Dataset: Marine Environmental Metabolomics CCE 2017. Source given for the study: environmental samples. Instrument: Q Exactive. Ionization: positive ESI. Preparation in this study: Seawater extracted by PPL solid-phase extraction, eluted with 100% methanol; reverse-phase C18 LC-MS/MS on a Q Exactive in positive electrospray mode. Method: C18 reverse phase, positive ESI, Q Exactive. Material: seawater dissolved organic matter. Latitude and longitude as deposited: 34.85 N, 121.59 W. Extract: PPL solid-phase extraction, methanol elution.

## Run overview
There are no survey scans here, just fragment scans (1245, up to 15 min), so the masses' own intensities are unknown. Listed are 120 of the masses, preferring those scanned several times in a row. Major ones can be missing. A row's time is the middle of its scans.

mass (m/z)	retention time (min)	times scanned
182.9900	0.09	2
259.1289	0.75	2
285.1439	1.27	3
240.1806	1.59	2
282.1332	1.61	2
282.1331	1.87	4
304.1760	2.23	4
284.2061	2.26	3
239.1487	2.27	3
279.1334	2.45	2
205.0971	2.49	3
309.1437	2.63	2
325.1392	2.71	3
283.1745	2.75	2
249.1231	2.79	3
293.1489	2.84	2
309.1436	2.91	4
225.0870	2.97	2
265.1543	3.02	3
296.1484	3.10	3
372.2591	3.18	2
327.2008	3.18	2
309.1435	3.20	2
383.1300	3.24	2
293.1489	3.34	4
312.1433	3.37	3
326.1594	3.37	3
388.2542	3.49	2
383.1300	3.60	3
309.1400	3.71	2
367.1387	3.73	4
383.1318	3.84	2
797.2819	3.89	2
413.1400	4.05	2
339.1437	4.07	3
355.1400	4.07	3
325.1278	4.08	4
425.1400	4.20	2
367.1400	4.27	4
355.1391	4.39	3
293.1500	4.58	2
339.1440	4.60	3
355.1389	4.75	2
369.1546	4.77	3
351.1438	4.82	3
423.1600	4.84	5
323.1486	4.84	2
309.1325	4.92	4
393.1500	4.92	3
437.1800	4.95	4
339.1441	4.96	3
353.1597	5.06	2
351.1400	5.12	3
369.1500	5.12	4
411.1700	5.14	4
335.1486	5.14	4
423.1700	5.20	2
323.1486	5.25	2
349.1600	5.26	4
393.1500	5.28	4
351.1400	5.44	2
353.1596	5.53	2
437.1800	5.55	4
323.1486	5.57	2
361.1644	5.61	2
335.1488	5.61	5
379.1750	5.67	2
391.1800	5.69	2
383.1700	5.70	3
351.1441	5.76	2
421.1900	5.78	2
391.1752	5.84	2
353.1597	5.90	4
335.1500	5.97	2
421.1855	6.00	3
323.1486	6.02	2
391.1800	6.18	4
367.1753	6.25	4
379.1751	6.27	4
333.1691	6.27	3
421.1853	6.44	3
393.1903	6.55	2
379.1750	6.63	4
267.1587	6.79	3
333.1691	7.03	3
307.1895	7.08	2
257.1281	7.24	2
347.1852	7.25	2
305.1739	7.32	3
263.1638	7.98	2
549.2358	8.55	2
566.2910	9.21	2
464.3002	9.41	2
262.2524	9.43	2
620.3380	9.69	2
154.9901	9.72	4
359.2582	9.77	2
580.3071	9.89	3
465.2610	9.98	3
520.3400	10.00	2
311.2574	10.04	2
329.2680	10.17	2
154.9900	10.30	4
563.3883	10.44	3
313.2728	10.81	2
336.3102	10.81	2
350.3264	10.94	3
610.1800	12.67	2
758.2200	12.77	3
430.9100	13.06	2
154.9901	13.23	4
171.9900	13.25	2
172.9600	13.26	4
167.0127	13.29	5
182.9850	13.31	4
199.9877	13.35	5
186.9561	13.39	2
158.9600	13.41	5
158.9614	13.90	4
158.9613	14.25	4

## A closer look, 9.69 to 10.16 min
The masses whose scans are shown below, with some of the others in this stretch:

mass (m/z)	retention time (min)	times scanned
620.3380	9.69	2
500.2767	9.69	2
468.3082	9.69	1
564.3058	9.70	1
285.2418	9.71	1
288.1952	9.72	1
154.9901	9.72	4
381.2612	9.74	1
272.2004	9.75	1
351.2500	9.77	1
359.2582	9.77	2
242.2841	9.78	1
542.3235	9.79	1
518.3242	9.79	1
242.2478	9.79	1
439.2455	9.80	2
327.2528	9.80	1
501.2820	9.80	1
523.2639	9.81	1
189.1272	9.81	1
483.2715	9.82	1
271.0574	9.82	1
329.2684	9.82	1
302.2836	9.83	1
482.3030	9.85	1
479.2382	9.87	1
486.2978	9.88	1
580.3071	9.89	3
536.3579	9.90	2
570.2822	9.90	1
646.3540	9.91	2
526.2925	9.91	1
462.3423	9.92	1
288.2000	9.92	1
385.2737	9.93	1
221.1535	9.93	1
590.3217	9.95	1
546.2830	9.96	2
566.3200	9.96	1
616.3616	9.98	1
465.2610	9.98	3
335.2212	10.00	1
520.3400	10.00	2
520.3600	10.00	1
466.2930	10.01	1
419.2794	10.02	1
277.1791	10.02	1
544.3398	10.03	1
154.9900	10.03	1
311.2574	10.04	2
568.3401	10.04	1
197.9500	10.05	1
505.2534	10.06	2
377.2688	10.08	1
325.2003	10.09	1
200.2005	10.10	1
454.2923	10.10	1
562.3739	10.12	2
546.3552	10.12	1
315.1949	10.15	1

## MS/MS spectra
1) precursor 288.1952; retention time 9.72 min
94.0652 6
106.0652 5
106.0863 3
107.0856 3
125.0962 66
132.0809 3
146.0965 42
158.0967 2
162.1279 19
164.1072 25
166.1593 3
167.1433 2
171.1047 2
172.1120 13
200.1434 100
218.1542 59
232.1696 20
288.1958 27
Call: Ion formula C18H26NO2+; adduct and structure open. Estimated probability 0.99.
Peak formulas, by exact mass: 288.1958 = precursor; 232.1696 = C15H22NO+; 218.1542 = C14H20NO+; 200.1434 = C14H18N+; 172.1120 = C12H14N+; 164.1072 = C10H14NO+; 162.1279 = C11H16N+; 146.0965 = C10H12N+; 125.0962 = C8H13O+; 106.0652 = C7H8N+; 94.0652 = C6H8N+

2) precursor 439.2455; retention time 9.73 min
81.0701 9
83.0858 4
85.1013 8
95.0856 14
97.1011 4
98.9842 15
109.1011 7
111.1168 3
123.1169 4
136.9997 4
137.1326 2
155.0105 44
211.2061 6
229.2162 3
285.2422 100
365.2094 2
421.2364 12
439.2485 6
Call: Ion formula C20H40O8P+; adduct and structure open. Estimated probability 0.97.
Peak formulas, by exact mass: 439.2485 = precursor; 421.2364 = C20H38O7P+; 285.2422 = C17H33O3+; 211.2061 = C14H27O+; 155.0105 = C3H8O5P+; 109.1011 = C8H13+; 98.9842 = H4O4P+; 95.0856 = C7H11+; 85.1013 = C6H13+; 81.0701 = C6H9+

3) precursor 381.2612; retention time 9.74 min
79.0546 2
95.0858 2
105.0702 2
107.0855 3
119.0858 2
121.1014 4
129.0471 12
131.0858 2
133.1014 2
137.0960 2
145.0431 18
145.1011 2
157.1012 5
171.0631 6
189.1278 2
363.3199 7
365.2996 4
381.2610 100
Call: Tentative composition C20H38NaO5+. This ion alone may not settle the call.

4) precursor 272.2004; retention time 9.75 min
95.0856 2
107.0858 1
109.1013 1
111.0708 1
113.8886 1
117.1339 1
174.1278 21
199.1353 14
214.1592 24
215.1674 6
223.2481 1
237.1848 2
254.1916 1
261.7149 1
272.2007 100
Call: Tentative composition C18H26NO+. Estimated probability 0.84.
Peak formulas, by exact mass: 272.2007 = precursor; 215.1674 = C15H21N+•; 214.1592 = C15H20N+; 199.1353 = C14H17N+•; 174.1278 = C12H16N+; 109.1013 = C8H13+; 95.0856 = C7H11+

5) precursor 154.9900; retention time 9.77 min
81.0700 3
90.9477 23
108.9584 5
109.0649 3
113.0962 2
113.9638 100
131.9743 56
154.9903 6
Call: Probably not a sample metabolite as such: iron adduct ion, FeC4H7N2O+. Estimated probability 0.92.

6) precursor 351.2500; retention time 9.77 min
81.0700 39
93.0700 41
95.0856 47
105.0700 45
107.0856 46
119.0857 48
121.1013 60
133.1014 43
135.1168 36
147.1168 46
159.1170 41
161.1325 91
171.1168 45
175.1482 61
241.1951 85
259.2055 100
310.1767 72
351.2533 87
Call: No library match. Tentative formulas, best first: C19H36NaO4+ 0.22. Low-mass fragments fit 147.1168 C11H15+, 135.1168 C10H15+, 133.1014 C10H13+, 121.1013 C9H13+, 119.0857 C9H11+, 107.0856 C8H11+, 105.0700 C8H9+, 95.0856 C7H11+, 93.0700 C7H9+, 81.0700 C6H9+.

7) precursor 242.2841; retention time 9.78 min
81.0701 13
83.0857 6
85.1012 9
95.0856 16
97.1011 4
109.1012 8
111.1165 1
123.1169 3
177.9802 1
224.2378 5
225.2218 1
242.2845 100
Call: Ion formula C16H36N+; adduct and structure open.

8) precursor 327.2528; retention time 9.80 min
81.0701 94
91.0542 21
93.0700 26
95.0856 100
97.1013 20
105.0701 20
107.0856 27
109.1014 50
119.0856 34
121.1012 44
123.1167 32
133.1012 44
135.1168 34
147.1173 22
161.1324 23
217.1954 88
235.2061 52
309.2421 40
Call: Tentatively the lipid MG 16:2 (C19H34O4, [M+H]+). Estimated probability 0.68.
Peak formulas, by exact mass: 309.2421 = C19H33O3+; 235.2061 = C16H27O+; 217.1954 = C16H25+; 161.1324 = C12H17+; 147.1173 = C11H15+; 135.1168 = C10H15+; 133.1012 = C10H13+; 123.1167 = C9H15+; 121.1012 = C9H13+; 119.0856 = C9H11+; 109.1014 = C8H13+; 107.0856 = C8H11+; 105.0701 = C8H9+; 97.1013 = C7H13+; 95.0856 = C7H11+; 93.0700 = C7H9+; 91.0542 = C7H7+; 81.0701 = C6H9+

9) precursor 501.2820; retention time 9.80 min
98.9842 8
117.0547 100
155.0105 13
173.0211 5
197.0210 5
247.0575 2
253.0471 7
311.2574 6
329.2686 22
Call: Tentatively the lipid LPG 16:0;O (C22H45O10P, [M+H]+). Estimated probability 0.63.
Peak formulas, by exact mass: 329.2686 = C19H37O4+; 311.2574 = C19H35O3+; 253.0471 = C8H14O7P+; 197.0210 = C5H10O6P+; 173.0211 = C3H10O6P+; 155.0105 = C3H8O5P+; 117.0547 = C5H9O3+; 98.9842 = H4O4P+

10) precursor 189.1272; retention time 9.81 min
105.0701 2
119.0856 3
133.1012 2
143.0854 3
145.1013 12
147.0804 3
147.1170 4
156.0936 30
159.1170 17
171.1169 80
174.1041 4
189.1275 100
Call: Ion formula C13H17O+; adduct and structure open. Estimated probability 1.00.
Peak formulas, by exact mass: 189.1275 = precursor; 171.1169 = C13H15+; 159.1170 = C12H15+; 156.0936 = C12H12+•; 147.1170 = C11H15+; 143.0854 = C11H11+

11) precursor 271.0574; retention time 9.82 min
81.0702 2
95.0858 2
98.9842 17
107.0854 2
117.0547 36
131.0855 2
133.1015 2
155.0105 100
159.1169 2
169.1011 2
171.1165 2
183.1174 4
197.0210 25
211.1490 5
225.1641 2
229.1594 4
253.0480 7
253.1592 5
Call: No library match. Tentative formulas, best first: C8H16O8P+ 0.78; C13H12NaO5+ 0.20. The first would be C8H15O8P as [M+H]+. If C8H16O8P+: fragment formulas: 253.0480 C8H14O7P+, 197.0210 C5H10O6P+, 155.0105 C3H8O5P+, 117.0547 C5H9O3+, 98.9842 H4O4P+.

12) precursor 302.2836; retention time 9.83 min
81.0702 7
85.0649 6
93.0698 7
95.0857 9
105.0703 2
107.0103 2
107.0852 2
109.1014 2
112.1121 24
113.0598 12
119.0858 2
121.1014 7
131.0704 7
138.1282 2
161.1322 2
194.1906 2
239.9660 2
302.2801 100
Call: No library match. No formula scored well. Low-mass fragments fit 161.1322 C12H17+, 138.1282 C9H16N+, 121.1014 C9H13+, 119.0858 C9H11+, 112.1121 C7H14N+, 109.1014 C8H13+, 107.0852 C8H11+, 105.0703 C8H9+, 95.0857 C7H11+, 93.0698 C7H9+, 85.0649 C5H9O+, 81.0702 C6H9+.

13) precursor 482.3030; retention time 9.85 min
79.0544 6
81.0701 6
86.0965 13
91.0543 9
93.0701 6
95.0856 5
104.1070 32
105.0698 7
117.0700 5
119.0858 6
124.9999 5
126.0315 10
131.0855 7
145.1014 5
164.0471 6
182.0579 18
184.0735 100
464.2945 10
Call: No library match. Tentative formulas, best first: C26H45NO5P+ 0.57. The first would be C26H44NO5P as [M+H]+. If C26H45NO5P+: fragment formulas: 464.2945 C26H43NO4P+, 184.0735 C5H15NO4P+, 182.0579 C5H13NO4P+, 164.0471 C5H11NO3P+, 131.0855 C10H11+, 126.0315 C2H9NO3P+, 124.9999 C2H6O4P+, 119.0858 C9H11+, 117.0700 C9H9+, 105.0698 C8H9+, 104.1070 C5H14NO+, 95.0856 C7H11+, 93.0701 C7H9+, 91.0543 C7H7+, 86.0965 C5H12N+, 81.0701 C6H9+, 79.0544 C6H7+.

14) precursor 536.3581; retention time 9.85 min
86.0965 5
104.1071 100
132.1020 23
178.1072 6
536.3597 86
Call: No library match. Tentative formulas, best first: C30H50NO7+ 0.83. The first would be C30H49NO7 as [M+H]+. If C30H50NO7+: assigned product ions: 178.1072 C7H16NO4+, 132.1020 C6H14NO2+, 104.1071 C5H14NO+, 86.0965 C5H12N+.

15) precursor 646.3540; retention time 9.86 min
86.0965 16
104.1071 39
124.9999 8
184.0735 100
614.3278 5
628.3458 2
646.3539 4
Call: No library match. Tentative formulas, best first: C28H57NO13P+ 0.49; C33H53NNaO10+ 0.11. Low-mass fragments fit 104.1071 C5H14NO+, 86.0965 C5H12N+.

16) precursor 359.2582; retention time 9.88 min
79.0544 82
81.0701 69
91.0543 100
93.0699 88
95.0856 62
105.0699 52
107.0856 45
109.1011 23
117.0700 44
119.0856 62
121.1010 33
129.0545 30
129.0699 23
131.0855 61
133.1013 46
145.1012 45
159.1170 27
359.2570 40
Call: Ion formula C23H35O3+; adduct and structure open. Estimated probability 1.00.
Peak formulas, by exact mass: 359.2570 = precursor; 159.1170 = C12H15+; 133.1013 = C10H13+; 131.0855 = C10H11+; 129.0699 = C10H9+; 129.0545 = C6H9O3+; 121.1010 = C9H13+; 119.0856 = C9H11+; 117.0700 = C9H9+; 109.1011 = C8H13+; 107.0856 = C8H11+; 105.0699 = C8H9+; 95.0856 = C7H11+; 93.0699 = C7H9+; 91.0543 = C7H7+; 81.0701 = C6H9+; 79.0544 = C6H7+

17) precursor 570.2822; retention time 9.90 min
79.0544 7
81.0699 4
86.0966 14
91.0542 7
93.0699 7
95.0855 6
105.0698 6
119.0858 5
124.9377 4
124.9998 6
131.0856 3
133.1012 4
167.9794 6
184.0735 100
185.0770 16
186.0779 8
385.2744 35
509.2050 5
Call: Probably LPS 22:6, C28H44NO9P, as [M+H]+. A better scan would help confirm this. Estimated probability 0.82.
Peak formulas, by exact mass: 385.2744 = C25H37O3+; 184.0735 = C5H15NO4P+; 133.1012 = C10H13+; 124.9998 = C2H6O4P+; 119.0858 = C9H11+; 105.0698 = C8H9+; 95.0855 = C7H11+; 93.0699 = C7H9+; 91.0542 = C7H7+; 86.0966 = C5H12N+; 81.0699 = C6H9+; 79.0544 = C6H7+

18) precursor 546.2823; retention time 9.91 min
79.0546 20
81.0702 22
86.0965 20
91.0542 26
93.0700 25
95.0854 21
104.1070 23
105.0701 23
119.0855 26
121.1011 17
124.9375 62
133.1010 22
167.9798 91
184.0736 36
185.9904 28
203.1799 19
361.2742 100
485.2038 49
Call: Probably LPS 20:4, C26H44NO9P, as [M+H]+. Estimated probability 0.77.
Peak formulas, by exact mass: 361.2742 = C23H37O3+; 203.1799 = C15H23+; 184.0736 = C5H15NO4P+; 133.1010 = C10H13+; 121.1011 = C9H13+; 119.0855 = C9H11+; 105.0701 = C8H9+; 104.1070 = C5H14NO+; 95.0854 = C7H11+; 93.0700 = C7H9+; 91.0542 = C7H7+; 86.0965 = C5H12N+; 81.0702 = C6H9+; 79.0546 = C6H7+

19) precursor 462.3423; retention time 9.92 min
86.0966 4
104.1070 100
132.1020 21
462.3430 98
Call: Tentatively LDGCC 14:0, CCCCCCCCCCCCCC(=O)OCC(O)COC(OCC[N+](C)(C)C)C(=O)[O-] or a related isomer (C24H47NO7, [M+H]+). Estimated probability 0.63.
Peak formulas, by exact mass: 462.3430 = precursor; 132.1020 = C6H14NO2+; 104.1070 = C5H14NO+; 86.0966 = C5H12N+

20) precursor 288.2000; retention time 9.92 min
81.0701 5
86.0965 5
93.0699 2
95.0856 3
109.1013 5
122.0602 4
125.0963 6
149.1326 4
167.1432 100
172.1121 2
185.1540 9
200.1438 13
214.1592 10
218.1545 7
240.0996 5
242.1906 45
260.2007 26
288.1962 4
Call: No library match. No formula scored well. Low-mass fragments fit 167.1432 C11H19O+, 125.0963 C8H13O+, 81.0701 C6H9+.

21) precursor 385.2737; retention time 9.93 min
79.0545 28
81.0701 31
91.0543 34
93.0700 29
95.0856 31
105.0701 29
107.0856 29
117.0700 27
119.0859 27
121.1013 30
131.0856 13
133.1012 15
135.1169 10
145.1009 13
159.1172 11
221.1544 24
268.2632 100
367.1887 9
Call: Tentative composition C25H37O3+. Estimated probability 0.79.
Peak formulas, by exact mass: 221.1544 = C14H21O2+; 159.1172 = C12H15+; 135.1169 = C10H15+; 133.1012 = C10H13+; 131.0856 = C10H11+; 121.1013 = C9H13+; 119.0859 = C9H11+; 117.0700 = C9H9+; 107.0856 = C8H11+; 105.0701 = C8H9+; 95.0856 = C7H11+; 93.0700 = C7H9+; 91.0543 = C7H7+; 81.0701 = C6H9+; 79.0545 = C6H7+

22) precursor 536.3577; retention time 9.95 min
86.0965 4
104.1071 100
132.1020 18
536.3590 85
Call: Best formula C30H49NO7 as [M+H]+; not identified further.
Peak formulas, by exact mass: 536.3590 = precursor; 132.1020 = C6H14NO2+; 104.1071 = C5H14NO+; 86.0965 = C5H12N+

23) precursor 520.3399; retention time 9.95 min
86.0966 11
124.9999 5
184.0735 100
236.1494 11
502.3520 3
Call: Probably LPC 18:2, C26H50NO7P, as [M+H]+. Estimated probability 0.82.
Peak formulas, by exact mass: 184.0735 = C5H15NO4P+; 124.9999 = C2H6O4P+; 86.0966 = C5H12N+

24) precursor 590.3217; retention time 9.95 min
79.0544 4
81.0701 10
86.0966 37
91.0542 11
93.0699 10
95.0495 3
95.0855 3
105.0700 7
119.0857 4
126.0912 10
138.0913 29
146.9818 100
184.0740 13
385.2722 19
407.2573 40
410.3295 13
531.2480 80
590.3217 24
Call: Tentatively the lipid LPC 22:6 (C30H50NO7P, [M+Na]+). Estimated probability 0.58.
Peak formulas, by exact mass: 590.3217 = precursor; 531.2480 = C27H41NaO7P+; 146.9818 = C2H5NaO4P+; 138.0913 = C8H12NO+; 126.0912 = C7H12NO+; 105.0700 = C8H9+; 93.0699 = C7H9+; 91.0542 = C7H7+; 86.0966 = C5H12N+; 81.0701 = C6H9+; 79.0544 = C6H7+

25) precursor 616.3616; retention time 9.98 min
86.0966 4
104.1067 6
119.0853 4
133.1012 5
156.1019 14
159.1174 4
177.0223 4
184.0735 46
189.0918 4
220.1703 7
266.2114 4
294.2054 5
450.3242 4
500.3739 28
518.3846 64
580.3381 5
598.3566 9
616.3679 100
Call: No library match. No formula scored well. Precursor loses H3PO4 to 518.3846. Low-mass fragments fit 159.1174 C12H15+, 156.1019 C8H14NO2+, 133.1012 C10H13+, 119.0853 C9H11+, 104.1067 C5H14NO+, 86.0966 C5H12N+.

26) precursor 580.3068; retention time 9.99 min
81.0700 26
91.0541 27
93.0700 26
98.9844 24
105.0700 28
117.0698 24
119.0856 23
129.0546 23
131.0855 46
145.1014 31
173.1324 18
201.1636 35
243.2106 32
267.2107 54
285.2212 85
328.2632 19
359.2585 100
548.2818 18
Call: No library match. Tentative formulas, best first: C37H42NO5+ 0.17. Precursor loses CH4O to 548.2818. Low-mass fragments fit 173.1324 C13H17+, 131.0855 C10H11+, 129.0546 C6H9O3+, 119.0856 C9H11+, 117.0698 C9H9+, 105.0700 C8H9+, 93.0700 C7H9+, 91.0541 C7H7+, 81.0700 C6H9+.

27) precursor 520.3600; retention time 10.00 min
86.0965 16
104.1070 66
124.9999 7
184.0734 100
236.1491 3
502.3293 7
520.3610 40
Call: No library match. Tentative formulas, best first: C28H51NNaO6+ 0.21. Low-mass fragments fit 104.1070 C5H14NO+, 86.0965 C5H12N+.

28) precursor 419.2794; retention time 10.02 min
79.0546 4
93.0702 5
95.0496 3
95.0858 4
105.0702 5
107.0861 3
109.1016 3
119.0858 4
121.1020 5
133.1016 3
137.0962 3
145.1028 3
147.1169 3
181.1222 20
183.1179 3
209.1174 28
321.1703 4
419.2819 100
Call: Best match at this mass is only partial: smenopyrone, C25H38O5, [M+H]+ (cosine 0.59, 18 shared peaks). No formula scored well. Low-mass fragments fit 147.1169 C11H15+, 137.0962 C9H13O+, 133.1016 C10H13+, 119.0858 C9H11+, 109.1016 C8H13+, 107.0861 C8H11+, 105.0702 C8H9+, 95.0858 C7H11+, 95.0496 C6H7O+, 93.0702 C7H9+, 79.0546 C6H7+.

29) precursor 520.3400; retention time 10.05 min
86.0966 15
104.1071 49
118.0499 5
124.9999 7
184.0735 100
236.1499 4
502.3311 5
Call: Lipid: LPC 18:2 (C26H50NO7P, [M+H]+).
Peak formulas, by exact mass: 502.3311 = C26H49NO6P+; 184.0735 = C5H15NO4P+; 124.9999 = C2H6O4P+; 118.0499 = C4H8NO3+; 104.1071 = C5H14NO+; 86.0966 = C5H12N+

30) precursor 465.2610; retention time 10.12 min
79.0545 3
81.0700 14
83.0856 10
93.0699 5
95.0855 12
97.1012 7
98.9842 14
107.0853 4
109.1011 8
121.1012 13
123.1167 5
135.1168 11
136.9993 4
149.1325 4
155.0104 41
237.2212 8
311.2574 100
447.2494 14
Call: Tentative composition C22H42O8P+. Estimated probability 0.81.
Peak formulas, by exact mass: 447.2494 = C22H40O7P+; 311.2574 = C19H35O3+; 237.2212 = C16H29O+; 155.0104 = C3H8O5P+; 149.1325 = C11H17+; 136.9993 = C3H6O4P+; 135.1168 = C10H15+; 123.1167 = C9H15+; 121.1012 = C9H13+; 109.1011 = C8H13+; 107.0853 = C8H11+; 98.9842 = H4O4P+; 97.1012 = C7H13+; 95.0855 = C7H11+; 93.0699 = C7H9+; 83.0856 = C6H11+; 81.0700 = C6H9+

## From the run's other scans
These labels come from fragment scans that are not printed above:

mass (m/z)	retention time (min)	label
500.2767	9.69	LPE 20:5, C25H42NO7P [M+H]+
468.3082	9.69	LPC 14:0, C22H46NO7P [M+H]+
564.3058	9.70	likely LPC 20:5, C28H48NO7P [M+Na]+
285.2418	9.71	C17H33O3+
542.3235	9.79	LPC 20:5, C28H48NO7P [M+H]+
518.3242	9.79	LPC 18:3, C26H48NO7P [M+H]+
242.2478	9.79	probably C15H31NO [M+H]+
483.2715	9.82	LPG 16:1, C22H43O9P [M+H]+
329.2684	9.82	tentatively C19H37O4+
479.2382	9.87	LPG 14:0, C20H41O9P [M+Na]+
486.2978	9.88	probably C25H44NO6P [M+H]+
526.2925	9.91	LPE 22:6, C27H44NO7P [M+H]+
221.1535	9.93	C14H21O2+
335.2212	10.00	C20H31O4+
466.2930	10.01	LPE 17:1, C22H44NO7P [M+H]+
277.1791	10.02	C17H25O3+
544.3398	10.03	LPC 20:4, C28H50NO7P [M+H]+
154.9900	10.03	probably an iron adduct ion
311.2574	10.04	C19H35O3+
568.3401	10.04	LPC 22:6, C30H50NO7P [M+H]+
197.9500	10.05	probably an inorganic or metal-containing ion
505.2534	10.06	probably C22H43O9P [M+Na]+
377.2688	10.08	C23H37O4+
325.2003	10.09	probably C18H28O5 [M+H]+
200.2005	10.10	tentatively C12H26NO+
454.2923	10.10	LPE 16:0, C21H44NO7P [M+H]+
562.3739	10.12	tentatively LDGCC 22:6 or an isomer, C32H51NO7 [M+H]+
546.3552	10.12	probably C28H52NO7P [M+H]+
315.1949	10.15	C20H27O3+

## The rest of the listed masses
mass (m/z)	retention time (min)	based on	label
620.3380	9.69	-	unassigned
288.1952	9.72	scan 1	C18H26NO2+
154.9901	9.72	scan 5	probably an iron adduct ion
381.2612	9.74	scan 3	tentatively C20H38NaO5+
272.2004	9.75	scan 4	tentatively C18H26NO+
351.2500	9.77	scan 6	unassigned
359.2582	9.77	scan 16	C23H35O3+
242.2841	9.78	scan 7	probably C16H36N+
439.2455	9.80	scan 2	C20H40O8P+
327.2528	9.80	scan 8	tentatively MG 16:2, C19H34O4 [M+H]+
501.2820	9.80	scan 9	tentatively LPG 16:0;O, C22H45O10P [M+H]+
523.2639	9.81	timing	probably [M+Na]+ of the molecule that gives 501.2820 (tentatively LPG 16:0;O)
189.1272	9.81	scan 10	C13H17O+
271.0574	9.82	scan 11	unassigned
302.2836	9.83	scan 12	unassigned
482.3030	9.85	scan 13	unassigned
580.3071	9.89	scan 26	unassigned
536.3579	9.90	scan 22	probably C30H49NO7 [M+H]+
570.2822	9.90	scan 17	likely LPS 22:6, C28H44NO9P [M+H]+
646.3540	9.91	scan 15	unassigned
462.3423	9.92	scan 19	tentatively LDGCC 14:0 or an isomer, C24H47NO7 [M+H]+
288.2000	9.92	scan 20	unassigned
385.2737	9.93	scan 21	tentatively C25H37O3+
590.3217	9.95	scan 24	tentatively LPC 22:6, C30H50NO7P [M+Na]+
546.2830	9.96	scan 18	likely LPS 20:4, C26H44NO9P [M+H]+
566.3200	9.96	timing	probably [M+Na]+ of the molecule that gives 544.3398 (LPC 20:4)
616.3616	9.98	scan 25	unassigned
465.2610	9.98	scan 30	tentatively C22H42O8P+
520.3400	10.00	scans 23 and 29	likely LPC 18:2, C26H50NO7P [M+H]+
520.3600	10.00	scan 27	unassigned
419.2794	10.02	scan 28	unassigned

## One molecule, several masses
- At 9.80 min, 2 masses probably come from one molecule, tentatively LPG 16:0;O (C22H45O10P): 501.2820 [M+H]+ and 523.2639 [M+Na]+.
- At 10.03 min, 2 masses probably come from one molecule, LPC 20:4 (C28H50NO7P): 544.3398 [M+H]+ and 566.3200 [M+Na]+.